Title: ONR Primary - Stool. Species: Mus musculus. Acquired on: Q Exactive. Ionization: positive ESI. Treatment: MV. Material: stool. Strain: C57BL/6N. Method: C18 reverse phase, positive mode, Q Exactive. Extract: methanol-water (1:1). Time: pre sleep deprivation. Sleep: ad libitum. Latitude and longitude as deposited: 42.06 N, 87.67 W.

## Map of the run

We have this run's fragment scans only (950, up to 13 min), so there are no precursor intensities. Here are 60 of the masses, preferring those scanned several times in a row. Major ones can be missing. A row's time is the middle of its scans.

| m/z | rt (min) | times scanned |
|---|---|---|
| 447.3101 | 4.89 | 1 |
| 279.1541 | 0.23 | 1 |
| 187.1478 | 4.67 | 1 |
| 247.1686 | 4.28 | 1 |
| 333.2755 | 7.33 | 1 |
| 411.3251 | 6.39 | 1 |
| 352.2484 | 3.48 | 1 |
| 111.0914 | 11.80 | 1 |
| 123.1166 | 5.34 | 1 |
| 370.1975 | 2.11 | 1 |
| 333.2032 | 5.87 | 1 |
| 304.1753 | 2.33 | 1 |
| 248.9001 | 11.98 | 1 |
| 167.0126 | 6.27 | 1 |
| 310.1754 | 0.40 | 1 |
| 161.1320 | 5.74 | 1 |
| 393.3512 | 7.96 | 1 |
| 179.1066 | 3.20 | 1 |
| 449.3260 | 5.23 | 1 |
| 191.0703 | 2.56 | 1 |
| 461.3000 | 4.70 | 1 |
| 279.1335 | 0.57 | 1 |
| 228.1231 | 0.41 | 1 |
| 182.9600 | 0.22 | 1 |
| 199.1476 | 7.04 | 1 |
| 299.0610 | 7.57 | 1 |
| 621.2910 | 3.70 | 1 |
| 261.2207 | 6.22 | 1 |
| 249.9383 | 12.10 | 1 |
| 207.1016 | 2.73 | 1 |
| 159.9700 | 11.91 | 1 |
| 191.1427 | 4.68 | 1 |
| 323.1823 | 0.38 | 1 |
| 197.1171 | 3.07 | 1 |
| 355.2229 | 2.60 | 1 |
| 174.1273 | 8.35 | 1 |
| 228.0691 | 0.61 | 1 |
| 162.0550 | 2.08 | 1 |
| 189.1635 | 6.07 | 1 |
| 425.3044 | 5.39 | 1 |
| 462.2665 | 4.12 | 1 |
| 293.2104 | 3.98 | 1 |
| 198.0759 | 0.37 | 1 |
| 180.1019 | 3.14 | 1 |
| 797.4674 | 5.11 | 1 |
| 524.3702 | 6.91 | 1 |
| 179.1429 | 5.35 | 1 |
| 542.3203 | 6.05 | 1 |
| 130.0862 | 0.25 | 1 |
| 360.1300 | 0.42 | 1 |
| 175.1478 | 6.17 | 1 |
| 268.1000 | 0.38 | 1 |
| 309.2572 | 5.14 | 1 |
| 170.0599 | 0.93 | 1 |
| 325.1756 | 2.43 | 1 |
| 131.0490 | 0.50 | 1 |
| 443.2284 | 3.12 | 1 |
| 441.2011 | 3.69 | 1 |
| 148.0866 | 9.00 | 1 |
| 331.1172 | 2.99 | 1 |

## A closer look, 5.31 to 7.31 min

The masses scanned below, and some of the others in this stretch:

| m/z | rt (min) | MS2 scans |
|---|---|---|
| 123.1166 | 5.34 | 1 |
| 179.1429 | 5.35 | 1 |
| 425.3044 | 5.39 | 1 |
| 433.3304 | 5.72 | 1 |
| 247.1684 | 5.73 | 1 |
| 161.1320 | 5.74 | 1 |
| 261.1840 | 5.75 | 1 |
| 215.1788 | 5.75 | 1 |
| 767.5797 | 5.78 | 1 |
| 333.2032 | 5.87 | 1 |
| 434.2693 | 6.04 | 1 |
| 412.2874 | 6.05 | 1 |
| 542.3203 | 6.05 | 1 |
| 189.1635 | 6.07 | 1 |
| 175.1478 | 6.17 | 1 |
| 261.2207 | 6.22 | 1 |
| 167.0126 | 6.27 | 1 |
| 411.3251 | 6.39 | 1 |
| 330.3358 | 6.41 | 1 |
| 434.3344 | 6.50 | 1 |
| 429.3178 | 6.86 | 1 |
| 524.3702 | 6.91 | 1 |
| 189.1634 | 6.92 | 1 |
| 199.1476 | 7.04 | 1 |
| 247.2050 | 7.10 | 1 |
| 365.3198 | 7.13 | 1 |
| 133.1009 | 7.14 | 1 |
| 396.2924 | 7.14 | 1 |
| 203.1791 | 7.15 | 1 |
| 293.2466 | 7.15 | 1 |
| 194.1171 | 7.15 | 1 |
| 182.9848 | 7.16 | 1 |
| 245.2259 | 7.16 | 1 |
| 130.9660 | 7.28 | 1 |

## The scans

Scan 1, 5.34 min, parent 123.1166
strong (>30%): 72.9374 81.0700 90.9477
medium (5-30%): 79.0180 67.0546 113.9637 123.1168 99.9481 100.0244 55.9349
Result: Composition C9H15+; not identified further. Much of the strong signal is not assigned to this ion.

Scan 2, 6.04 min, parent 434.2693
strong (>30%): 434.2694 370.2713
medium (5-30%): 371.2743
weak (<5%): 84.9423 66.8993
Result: Best ion formula, uncertain: C23H41NNaO3S+. Estimated probability 0.51.
Peak assignments: m/z 370.2713 C22H37NNaO2+ (loss of CH4OS); m/z 434.2694 C23H41NNaO3S+ (precursor)

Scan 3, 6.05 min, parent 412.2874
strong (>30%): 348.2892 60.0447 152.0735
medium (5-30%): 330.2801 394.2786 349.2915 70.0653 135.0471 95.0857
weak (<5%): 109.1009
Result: C23H42NO3S+; most likely C23H41NO3S as [M+H]+. No structure assigned. Estimated probability 0.78.
Structure candidates for C23H41NO3S [M+H]+, most likely first: CCC=CCC=CCC=CCCCCCCCC(=O)NC(CO)CCS(C)=O (in silico), p=14%; something else, p=86%
Peak assignments: m/z 60.0447 C2H6NO+; m/z 70.0653 C4H8N+; m/z 95.0857 C7H11+; m/z 109.1009 C8H13+; m/z 135.0471 C5H11O2S+; m/z 152.0735 C5H14NO2S+; m/z 330.2801 C22H36NO+; m/z 348.2892 C22H38NO2+ (loss of CH4OS); m/z 394.2786 C23H40NO2S+ (loss of H2O)

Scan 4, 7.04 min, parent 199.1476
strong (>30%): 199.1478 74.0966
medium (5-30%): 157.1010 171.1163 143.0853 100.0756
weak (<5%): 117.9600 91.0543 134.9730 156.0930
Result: Composition C15H19+; not identified further.

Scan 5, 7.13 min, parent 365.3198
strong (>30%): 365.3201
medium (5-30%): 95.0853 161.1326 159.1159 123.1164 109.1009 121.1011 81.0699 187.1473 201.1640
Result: Best ion formula, uncertain: C27H41+. Estimated probability 0.66.
Structure candidates for C27H40 [M+H]+, most likely first: C=C(C)C=CC=C(C)C1=CCC2C3CCC4CCCCC4(C)C3CCC12C, p=8%; CCC=C=C(C)C1CCC2C3CC=C4CC=C(C)CCC4(C)C3CCC12C, p=6%; CC=CC(C=CC=C(C)C=CC1=C(C)CCCC1(C)C)=CC(C)=CCCC, p=6%; something else, p=80%
Peak assignments: m/z 81.0699 C6H9+; m/z 95.0853 C7H11+; m/z 109.1009 C8H13+; m/z 121.1011 C9H13+; m/z 123.1164 C9H15+; m/z 159.1159 C12H15+; m/z 161.1326 C12H17+; m/z 187.1473 C14H19+; m/z 201.1640 C15H21+; m/z 365.3201 C27H41+ (precursor)

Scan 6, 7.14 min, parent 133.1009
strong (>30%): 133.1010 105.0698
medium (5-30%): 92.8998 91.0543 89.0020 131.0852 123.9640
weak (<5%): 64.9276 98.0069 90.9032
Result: Composition C10H13+; not identified further. This scan alone may not settle the call. Estimated probability 0.98.
Peak assignments: m/z 91.0543 C7H7+ (loss of C3H6); m/z 105.0698 C8H9+ (loss of C2H4); m/z 133.1010 C10H13+ (precursor)

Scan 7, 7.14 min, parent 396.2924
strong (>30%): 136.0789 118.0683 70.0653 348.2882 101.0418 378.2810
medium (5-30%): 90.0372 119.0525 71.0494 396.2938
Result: C23H42NO2S+; most likely C23H41NO2S as [M+H]+. No structure assigned. Estimated probability 0.96.
Structure candidates for C23H41NO2S [M+H]+, most likely first: CCC=CCC=CCC=CCCCCCCCC(=O)NC(CO)CCSC (in silico), p=20%; something else, p=80%
Peak assignments: m/z 70.0653 C4H8N+; m/z 71.0494 C4H7O+; m/z 90.0372 C3H8NS+; m/z 101.0418 C5H9S+; m/z 118.0683 C5H12NS+; m/z 119.0525 C5H11OS+; m/z 136.0789 C5H14NOS+; m/z 348.2882 C22H38NO2+ (loss of CH4S); m/z 378.2810 C23H40NOS+ (loss of H2O); m/z 396.2938 C23H42NO2S+ (precursor)

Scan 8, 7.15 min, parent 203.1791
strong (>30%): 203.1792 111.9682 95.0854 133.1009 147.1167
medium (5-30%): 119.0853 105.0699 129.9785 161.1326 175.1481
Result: Composition C15H23+; not identified further. Estimated probability 1.00.
Peak assignments: m/z 95.0854 C7H11+; m/z 105.0699 C8H9+ (loss of C7H14); m/z 119.0853 C9H11+ (loss of C6H12); m/z 133.1009 C10H13+ (loss of C5H10); m/z 147.1167 C11H15+ (loss of C4H8); m/z 161.1326 C12H17+ (loss of C3H6); m/z 175.1481 C13H19+ (loss of C2H4); m/z 203.1792 C15H23+ (precursor)

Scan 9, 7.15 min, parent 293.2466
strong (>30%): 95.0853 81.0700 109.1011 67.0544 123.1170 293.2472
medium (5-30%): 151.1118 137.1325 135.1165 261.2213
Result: Likely the lipid FA 18:3 methyl ester (C19H32O2, [M+H]+). Estimated probability 0.74.
Peak assignments: m/z 67.0544 C5H7+; m/z 81.0700 C6H9+; m/z 95.0853 C7H11+; m/z 109.1011 C8H13+; m/z 123.1170 C9H15+; m/z 135.1165 C10H15+; m/z 137.1325 C10H17+; m/z 151.1118 C10H15O+; m/z 261.2213 C18H29O+ (loss of CH4O); m/z 293.2472 C19H33O2+ (precursor)

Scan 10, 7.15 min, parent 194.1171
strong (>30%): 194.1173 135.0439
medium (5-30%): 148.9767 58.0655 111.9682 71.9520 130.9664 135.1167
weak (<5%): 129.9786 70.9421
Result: Tentatively (4-carboxyphenyl)methyl-trimethylazanium, C[N+](C)(C)Cc1ccc(C(=O)O)cc1 (C11H16NO2, [M]+). Estimated probability 0.52.
Structure candidates for C11H16NO2 [M]+, most likely first: (4-carboxyphenyl)methyl-trimethylazanium, C[N+](C)(C)Cc1ccc(C(=O)O)cc1, p=52%; something else, p=48%
Peak assignments: m/z 58.0655 C3H8N+; m/z 135.0439 C8H7O2+ (loss of C3H9N); m/z 135.1167 C10H15+ (loss of CHNO2); m/z 194.1173 C11H16NO2+ (precursor)

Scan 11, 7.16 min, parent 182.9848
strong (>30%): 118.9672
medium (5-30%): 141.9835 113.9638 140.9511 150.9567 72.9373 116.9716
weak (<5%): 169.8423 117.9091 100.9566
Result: Likely inorganic or metal-containing ion. Estimated probability 0.80.

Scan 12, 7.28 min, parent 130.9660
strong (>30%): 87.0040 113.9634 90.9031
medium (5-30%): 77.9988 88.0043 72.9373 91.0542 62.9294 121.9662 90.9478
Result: Likely inorganic or metal-containing ion. Estimated probability 0.80.

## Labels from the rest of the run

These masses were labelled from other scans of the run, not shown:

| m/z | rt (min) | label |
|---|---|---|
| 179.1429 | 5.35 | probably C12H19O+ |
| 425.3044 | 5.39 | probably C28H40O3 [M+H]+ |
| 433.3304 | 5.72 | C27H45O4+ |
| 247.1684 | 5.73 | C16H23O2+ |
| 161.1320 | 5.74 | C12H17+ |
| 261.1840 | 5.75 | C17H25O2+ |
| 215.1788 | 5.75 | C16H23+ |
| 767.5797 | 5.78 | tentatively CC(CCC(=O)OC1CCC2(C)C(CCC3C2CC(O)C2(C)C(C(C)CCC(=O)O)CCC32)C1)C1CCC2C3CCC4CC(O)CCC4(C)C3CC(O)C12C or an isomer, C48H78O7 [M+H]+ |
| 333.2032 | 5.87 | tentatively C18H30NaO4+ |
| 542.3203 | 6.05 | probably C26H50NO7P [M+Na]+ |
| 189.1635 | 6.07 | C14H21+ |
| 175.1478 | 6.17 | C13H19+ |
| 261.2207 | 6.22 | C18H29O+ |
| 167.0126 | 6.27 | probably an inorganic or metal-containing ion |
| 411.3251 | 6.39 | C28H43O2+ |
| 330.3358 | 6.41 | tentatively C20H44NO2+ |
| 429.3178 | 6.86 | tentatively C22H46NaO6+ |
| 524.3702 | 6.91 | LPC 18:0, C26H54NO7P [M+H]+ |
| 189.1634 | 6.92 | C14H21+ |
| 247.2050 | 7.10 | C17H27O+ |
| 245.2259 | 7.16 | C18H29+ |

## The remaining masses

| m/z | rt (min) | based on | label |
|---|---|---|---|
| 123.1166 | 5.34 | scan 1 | probably C9H15+ (the spectrum may be mixed) |
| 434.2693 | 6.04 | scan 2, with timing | probably [M+Na]+ of the molecule that gives 412.2874 (C23H41NO3S) |
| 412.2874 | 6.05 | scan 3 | probably C23H41NO3S [M+H]+ |
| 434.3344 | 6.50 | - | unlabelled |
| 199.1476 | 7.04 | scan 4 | probably C15H19+ |
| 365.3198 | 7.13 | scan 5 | tentatively C27H41+ |
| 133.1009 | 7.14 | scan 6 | probably C10H13+ |
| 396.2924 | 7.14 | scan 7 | probably C23H41NO2S [M+H]+ |
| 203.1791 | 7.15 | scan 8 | C15H23+ |
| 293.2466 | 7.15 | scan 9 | likely FA 18:3 methyl ester, C19H32O2 [M+H]+ |
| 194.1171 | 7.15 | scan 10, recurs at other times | tentatively (4-carboxyphenyl)methyl-trimethylazanium, C11H16NO2 [M]+, usually a lab contaminant (perhaps background, or a peak's tail) |
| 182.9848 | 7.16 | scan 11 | probably an inorganic or metal-containing ion |
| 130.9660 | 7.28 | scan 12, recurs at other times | probably an inorganic or metal-containing ion (perhaps background, or a peak's tail) |

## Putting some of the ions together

- At 6.05 min, 2 masses probably come from one molecule, C23H41NO3S: 412.2874 [M+H]+ and 434.2693 [M+Na]+.